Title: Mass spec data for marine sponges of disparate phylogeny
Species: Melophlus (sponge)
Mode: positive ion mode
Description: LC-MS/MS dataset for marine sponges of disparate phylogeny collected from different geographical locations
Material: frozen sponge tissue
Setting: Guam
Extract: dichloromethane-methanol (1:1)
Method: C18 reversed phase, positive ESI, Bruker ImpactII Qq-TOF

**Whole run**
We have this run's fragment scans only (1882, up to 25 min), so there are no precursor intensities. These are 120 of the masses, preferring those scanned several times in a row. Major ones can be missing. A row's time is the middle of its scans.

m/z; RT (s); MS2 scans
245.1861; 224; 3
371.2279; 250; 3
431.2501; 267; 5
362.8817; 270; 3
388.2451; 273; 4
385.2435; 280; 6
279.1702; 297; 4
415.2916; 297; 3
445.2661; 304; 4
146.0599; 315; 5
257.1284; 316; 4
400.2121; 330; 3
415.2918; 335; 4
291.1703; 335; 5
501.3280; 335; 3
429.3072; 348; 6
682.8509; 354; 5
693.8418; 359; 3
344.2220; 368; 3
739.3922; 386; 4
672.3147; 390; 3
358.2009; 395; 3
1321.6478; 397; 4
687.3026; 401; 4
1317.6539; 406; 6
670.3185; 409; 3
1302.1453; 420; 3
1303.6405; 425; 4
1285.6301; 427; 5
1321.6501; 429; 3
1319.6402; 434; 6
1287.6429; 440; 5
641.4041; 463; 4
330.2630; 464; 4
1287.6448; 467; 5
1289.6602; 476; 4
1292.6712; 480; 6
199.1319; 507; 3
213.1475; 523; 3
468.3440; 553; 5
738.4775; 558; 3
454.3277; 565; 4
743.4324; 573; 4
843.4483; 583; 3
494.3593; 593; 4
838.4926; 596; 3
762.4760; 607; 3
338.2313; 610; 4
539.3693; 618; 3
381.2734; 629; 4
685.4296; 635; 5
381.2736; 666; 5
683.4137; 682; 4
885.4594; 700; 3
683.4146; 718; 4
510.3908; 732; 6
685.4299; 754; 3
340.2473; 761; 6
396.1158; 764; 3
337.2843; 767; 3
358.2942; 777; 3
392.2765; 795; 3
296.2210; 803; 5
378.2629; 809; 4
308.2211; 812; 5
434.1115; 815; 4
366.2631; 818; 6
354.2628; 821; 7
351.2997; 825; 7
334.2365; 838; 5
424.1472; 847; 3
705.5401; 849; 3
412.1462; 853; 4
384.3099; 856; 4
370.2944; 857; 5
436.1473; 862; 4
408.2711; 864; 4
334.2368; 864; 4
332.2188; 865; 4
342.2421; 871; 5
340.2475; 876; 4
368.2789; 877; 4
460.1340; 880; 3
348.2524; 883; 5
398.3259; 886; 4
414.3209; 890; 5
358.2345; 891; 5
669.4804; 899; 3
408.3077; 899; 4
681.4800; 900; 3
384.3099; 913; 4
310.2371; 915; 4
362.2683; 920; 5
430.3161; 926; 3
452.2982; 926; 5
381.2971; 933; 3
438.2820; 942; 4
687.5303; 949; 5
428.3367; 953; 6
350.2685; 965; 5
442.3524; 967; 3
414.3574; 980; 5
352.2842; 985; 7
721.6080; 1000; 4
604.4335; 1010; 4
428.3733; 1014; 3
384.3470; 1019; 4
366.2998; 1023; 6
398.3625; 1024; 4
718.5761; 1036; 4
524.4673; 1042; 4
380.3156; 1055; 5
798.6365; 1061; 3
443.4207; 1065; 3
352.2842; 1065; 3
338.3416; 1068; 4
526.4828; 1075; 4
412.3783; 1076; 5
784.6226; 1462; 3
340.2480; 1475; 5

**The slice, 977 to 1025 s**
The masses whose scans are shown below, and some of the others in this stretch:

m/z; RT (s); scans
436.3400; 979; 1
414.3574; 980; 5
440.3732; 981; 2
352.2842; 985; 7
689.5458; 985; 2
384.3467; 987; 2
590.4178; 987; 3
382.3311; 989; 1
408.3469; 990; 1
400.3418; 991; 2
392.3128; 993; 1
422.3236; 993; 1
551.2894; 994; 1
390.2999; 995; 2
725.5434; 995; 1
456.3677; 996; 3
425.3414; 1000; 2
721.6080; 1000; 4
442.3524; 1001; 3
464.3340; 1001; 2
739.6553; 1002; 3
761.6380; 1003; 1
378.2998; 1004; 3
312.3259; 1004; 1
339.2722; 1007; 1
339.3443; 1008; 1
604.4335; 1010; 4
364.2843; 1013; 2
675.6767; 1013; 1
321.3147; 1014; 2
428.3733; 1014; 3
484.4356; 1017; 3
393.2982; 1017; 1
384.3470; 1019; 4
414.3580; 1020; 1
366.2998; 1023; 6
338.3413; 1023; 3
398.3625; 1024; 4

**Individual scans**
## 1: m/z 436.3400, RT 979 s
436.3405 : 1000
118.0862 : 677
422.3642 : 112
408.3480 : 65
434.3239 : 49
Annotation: Likely formula C24H47NO4 ([M+Na]+, ion C24H47NNaO4+). Another ion of the same compound would help confirm this. (p = 0.78).
Assigned peaks: 118.0862 = C5H12NO2+ | 436.3405 = C24H47NNaO4+ (precursor)

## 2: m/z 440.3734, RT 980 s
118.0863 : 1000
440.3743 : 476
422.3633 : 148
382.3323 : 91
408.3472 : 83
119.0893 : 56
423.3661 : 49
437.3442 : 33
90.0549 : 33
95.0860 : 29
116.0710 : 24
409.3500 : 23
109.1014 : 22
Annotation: Tentative composition C26H50NO4+. (p = 0.84). Class: Carboxylic acids and derivatives.
Assigned peaks: 118.0863 = C5H12NO2+ | 382.3323 = C23H44NO3+ (C3H6O lost) | 408.3472 = C25H46NO3+ (CH4O lost) | 422.3633 = C26H48NO3+ (H2O lost) | 440.3743 = C26H50NO4+ (precursor)

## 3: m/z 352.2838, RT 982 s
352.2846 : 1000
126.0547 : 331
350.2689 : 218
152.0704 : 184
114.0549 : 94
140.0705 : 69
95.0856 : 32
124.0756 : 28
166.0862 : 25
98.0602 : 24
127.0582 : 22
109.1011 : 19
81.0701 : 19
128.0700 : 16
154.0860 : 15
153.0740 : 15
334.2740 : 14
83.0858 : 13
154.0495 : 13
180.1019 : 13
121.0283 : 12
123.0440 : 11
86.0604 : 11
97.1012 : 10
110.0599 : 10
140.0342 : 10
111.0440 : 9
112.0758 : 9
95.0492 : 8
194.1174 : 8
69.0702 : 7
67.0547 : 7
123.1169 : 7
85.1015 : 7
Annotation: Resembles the [M+H]+ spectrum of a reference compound (CCCCCCCCCCCCCC(=O)c1c(O)c(C)n(C)c1O, m/z 338.2690); the precursor differs by +CH2. 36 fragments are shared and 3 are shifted. Ion C21H38NO3+, neutral C21H37NO3. Most simply one more CH2 (methylated form or homolog), position undetermined.
Assigned peaks: 67.0547 = C5H7+ | 69.0702 = C5H9+ | 81.0701 = C6H9+ | 83.0858 = C6H11+ | 85.1015 = C6H13+ | 86.0604 = C4H8NO+ | 95.0492 = C6H7O+ | 95.0856 = C7H11+ | 97.1012 = C7H13+ | 98.0602 = C5H8NO+ | 109.1011 = C8H13+ | 110.0599 = C6H8NO+ | 111.0440 = C6H7O2+ | 112.0758 = C6H10NO+ | 114.0549 = C5H8NO2+ | 121.0283 = C7H5O2+ | 123.0440 = C7H7O2+ | 123.1169 = C9H15+ | 124.0756 = C7H10NO+ | 126.0547 = C6H8NO2+ | 128.0700 = C6H10NO2+ | 140.0342 = C6H6NO3+ | 140.0705 = C7H10NO2+ | 152.0704 = C8H10NO2+ | 154.0495 = C7H8NO3+ | 154.0860 = C8H12NO2+ | 166.0862 = C9H12NO2+ | 180.1019 = C10H14NO2+ | 194.1174 = C11H16NO2+ | 334.2740 = C21H36NO2+ (H2O lost) | 352.2846 = C21H38NO3+ (precursor)

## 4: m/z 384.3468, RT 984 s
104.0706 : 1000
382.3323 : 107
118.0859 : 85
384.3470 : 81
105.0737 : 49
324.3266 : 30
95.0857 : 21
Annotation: [M+H]+ of C23H45NO3; probably N-Stearoyl valine, CCCCCCCCCCCCCCCCCC(=O)NC(C(=O)O)C(C)C or a near isomer. (p = 0.73). Class: Carboxylic acids and derivatives.
Assigned peaks: 104.0706 = C4H10NO2+ | 118.0859 = C5H12NO2+ | 384.3470 = C23H46NO3+ (precursor)

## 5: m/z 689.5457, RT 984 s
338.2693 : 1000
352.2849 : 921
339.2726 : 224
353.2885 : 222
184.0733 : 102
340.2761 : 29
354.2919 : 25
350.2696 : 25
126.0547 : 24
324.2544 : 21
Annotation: Tentative composition C39H78O7P+. Another ion of the same compound would help confirm this. Some main peaks are unassigned, so the spectrum may be mixed.

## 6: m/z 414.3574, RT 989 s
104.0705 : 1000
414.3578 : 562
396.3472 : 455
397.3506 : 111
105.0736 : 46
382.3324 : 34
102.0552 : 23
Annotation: Appears at about the same time as scan 1, and together they fit one molecule, C24H47NO4, as [M+Na]+ there and [M+H]+ here. That would make the ion C24H48NO4+.
Assigned peaks: 104.0705 = C4H10NO2+ | 396.3472 = C24H46NO3+ (H2O lost) | 414.3578 = C24H48NO4+ (precursor)

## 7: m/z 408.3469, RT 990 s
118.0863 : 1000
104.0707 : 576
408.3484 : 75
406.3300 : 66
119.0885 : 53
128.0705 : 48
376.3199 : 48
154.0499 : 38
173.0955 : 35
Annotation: Likely formula C25H45NO3 ([M+H]+, ion C25H46NO3+). (p = 0.87). Class: Carboxylic acids and derivatives.
Assigned peaks: 104.0707 = C4H10NO2+ | 118.0863 = C5H12NO2+ | 128.0705 = C6H10NO2+ | 376.3199 = C24H42NO2+ (CH4O lost) | 408.3484 = C25H46NO3+ (precursor)

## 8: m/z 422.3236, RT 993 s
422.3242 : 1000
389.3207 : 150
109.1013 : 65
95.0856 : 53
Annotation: The ion is C23H45NNaO4+. Another ion of the same compound would help confirm this.

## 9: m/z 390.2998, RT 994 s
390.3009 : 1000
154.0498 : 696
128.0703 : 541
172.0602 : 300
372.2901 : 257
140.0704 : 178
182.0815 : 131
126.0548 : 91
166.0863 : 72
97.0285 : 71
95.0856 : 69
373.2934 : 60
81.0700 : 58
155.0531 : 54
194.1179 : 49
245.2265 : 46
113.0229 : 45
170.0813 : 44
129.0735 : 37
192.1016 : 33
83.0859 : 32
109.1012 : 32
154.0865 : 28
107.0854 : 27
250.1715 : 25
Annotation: Likely formula C24H39NO3 ([M+H]+, ion C24H40NO3+). (p = 0.75).
Assigned peaks: 81.0700 = C6H9+ | 83.0859 = C6H11+ | 95.0856 = C7H11+ | 97.0285 = C5H5O2+ | 109.1012 = C8H13+ | 113.0229 = C5H5O3+ | 126.0548 = C6H8NO2+ | 128.0703 = C6H10NO2+ | 140.0704 = C7H10NO2+ | 154.0498 = C7H8NO3+ | 154.0865 = C8H12NO2+ | 166.0863 = C9H12NO2+ | 170.0813 = C8H12NO3+ | 182.0815 = C9H12NO3+ | 192.1016 = C11H14NO2+ | 194.1179 = C11H16NO2+ | 245.2265 = C18H29+ | 372.2901 = C24H38NO2+ (H2O lost) | 390.3009 = C24H40NO3+ (precursor)

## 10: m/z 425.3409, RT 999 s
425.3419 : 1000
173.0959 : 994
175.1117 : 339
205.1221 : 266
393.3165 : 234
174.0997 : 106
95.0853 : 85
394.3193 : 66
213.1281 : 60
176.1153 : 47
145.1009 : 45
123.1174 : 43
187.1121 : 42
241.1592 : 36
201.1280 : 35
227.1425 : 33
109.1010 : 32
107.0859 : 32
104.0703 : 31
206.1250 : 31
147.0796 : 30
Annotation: Tentative composition C29H45O2+. (p = 0.51).
Assigned peaks: 95.0853 = C7H11+ | 123.1174 = C9H15+ | 145.1009 = C11H13+ | 173.0959 = C12H13O+ | 175.1117 = C12H15O+ | 187.1121 = C13H15O+ | 205.1221 = C13H17O2+ | 213.1281 = C15H17O+ | 393.3165 = C28H41O+ (CH4O lost) | 425.3419 = C29H45O2+ (precursor)

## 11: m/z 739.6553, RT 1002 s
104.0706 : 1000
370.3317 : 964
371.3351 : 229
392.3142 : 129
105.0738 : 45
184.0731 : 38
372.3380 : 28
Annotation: The ion is C44H87N2O6+. (p = 0.97).
Assigned peaks: 104.0706 = C4H10NO2+ | 370.3317 = C22H44NO3+ | 392.3142 = C24H42NO3+

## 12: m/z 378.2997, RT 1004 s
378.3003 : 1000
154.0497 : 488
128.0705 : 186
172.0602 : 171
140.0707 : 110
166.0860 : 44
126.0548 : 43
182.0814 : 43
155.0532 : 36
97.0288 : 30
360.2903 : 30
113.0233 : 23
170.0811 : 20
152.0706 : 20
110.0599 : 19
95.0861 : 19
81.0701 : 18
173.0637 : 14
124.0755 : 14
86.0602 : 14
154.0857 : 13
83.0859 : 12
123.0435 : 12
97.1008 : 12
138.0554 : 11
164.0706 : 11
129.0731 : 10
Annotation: The ion is C23H40NO3+. (p = 0.99). Class: Pyrrolidines.
Assigned peaks: 97.0288 = C5H5O2+ | 113.0233 = C5H5O3+ | 126.0548 = C6H8NO2+ | 128.0705 = C6H10NO2+ | 140.0707 = C7H10NO2+ | 152.0706 = C8H10NO2+ | 154.0497 = C7H8NO3+ | 166.0860 = C9H12NO2+ | 170.0811 = C8H12NO3+ | 182.0814 = C9H12NO3+ | 360.2903 = C23H38NO2+ (H2O lost) | 378.3003 = C23H40NO3+ (precursor)

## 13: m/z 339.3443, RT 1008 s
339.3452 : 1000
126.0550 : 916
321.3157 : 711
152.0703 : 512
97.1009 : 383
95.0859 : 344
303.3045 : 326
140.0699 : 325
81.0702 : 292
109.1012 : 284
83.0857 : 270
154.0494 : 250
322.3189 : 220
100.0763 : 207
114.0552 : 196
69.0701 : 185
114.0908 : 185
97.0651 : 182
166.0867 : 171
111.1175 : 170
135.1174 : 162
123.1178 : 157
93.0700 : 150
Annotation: The ion is C22H44NO+. The selected precursor is its M+1 isotope peak. (p = 0.94)

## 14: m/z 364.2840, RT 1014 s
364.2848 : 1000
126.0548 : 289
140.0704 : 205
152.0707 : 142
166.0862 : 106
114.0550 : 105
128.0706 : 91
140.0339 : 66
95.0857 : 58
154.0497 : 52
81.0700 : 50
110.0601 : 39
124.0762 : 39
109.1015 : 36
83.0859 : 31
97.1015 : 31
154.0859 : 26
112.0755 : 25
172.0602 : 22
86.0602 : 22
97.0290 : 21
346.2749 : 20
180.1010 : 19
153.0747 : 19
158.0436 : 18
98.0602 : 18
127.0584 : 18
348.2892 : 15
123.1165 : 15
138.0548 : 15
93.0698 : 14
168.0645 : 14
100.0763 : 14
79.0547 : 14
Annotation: Likely formula C22H37NO3 ([M+H]+, ion C22H38NO3+). (p = 0.77).
Assigned peaks: 79.0547 = C6H7+ | 81.0700 = C6H9+ | 83.0859 = C6H11+ | 86.0602 = C4H8NO+ | 93.0698 = C7H9+ | 95.0857 = C7H11+ | 97.0290 = C5H5O2+ | 97.1015 = C7H13+ | 98.0602 = C5H8NO+ | 100.0763 = C5H10NO+ | 109.1015 = C8H13+ | 110.0601 = C6H8NO+ | 112.0755 = C6H10NO+ | 114.0550 = C5H8NO2+ | 123.1165 = C9H15+ | 124.0762 = C7H10NO+ | 126.0548 = C6H8NO2+ | 128.0706 = C6H10NO2+ | 138.0548 = C7H8NO2+ | 140.0339 = C6H6NO3+ | 140.0704 = C7H10NO2+ | 152.0707 = C8H10NO2+ | 154.0497 = C7H8NO3+ | 154.0859 = C8H12NO2+ | 166.0862 = C9H12NO2+ | 168.0645 = C8H10NO3+ | 180.1010 = C10H14NO2+ | 346.2749 = C22H36NO2+ (H2O lost) | 364.2848 = C22H38NO3+ (precursor)

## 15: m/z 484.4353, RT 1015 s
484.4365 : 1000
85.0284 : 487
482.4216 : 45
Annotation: The ion is C29H58NO4+. (p = 0.98). Class: Fatty Acyls. A better scan would help confirm this.
Assigned peaks: 85.0284 = C4H5O2+ | 484.4365 = C29H58NO4+ (precursor)

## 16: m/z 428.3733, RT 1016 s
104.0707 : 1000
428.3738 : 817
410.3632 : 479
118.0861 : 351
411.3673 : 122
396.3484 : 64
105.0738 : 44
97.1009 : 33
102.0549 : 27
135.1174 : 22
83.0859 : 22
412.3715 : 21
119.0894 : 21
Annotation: The ion is C25H50NO4+. (p = 1.00).
Assigned peaks: 104.0707 = C4H10NO2+ | 118.0861 = C5H12NO2+ | 396.3484 = C24H46NO3+ (CH4O lost) | 410.3632 = C25H48NO3+ (H2O lost) | 428.3738 = C25H50NO4+ (precursor)

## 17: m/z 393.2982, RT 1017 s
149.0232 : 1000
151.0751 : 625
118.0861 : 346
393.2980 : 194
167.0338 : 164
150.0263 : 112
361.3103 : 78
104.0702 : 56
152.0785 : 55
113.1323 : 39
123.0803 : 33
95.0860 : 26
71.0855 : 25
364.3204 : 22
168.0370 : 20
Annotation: Tentative composition C22H42NaO4+. A better scan would help confirm this.

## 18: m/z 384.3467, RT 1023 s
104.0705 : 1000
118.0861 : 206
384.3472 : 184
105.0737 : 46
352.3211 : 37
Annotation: The ion is C23H46NO3+. (p = 1.00). Class: Carboxylic acids and derivatives.
Assigned peaks: 104.0705 = C4H10NO2+ | 118.0861 = C5H12NO2+ | 384.3472 = C23H46NO3+ (precursor)

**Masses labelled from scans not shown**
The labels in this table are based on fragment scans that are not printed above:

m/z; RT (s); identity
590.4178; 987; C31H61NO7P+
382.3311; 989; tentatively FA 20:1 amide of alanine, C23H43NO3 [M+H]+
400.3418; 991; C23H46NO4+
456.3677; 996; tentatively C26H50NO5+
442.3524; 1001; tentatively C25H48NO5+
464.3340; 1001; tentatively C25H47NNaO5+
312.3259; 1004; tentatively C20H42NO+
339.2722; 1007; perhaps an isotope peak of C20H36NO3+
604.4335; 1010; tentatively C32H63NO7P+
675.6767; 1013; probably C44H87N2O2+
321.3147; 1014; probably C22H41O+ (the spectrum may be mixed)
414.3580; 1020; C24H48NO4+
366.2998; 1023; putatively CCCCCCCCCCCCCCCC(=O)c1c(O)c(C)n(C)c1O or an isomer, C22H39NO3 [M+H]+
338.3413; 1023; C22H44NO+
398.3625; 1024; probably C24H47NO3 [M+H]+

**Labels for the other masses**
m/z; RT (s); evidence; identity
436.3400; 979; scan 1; probably C24H47NO4 [M+Na]+
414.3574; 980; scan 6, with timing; probably [M+H]+ of the molecule that gives 436.3400 (C24H47NO4)
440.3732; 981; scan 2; tentatively C26H50NO4+
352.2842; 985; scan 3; probably C21H37NO3 [M+H]+
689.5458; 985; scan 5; tentatively C39H78O7P+ (the spectrum may be mixed)
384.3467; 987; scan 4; likely N-Stearoyl valine or an isomer, C23H45NO3 [M+H]+
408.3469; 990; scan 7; probably C25H45NO3 [M+H]+
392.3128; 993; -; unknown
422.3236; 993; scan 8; probably C23H45NNaO4+
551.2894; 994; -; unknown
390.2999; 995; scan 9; probably C24H39NO3 [M+H]+
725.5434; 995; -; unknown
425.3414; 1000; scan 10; tentatively C29H45O2+
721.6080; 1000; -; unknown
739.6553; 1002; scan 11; C44H87N2O6+
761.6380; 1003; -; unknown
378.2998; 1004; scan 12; C23H40NO3+
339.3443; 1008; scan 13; perhaps an isotope peak of C22H44NO+
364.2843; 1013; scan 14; probably C22H37NO3 [M+H]+
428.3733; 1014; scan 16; C25H50NO4+
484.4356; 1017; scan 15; probably C29H58NO4+
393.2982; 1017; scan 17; tentatively C22H42NaO4+
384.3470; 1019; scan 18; C23H46NO3+

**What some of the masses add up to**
- At 979 s, 2 masses probably come from one molecule, C24H47NO4: 436.3400 [M+Na]+ and 414.3574 [M+H]+.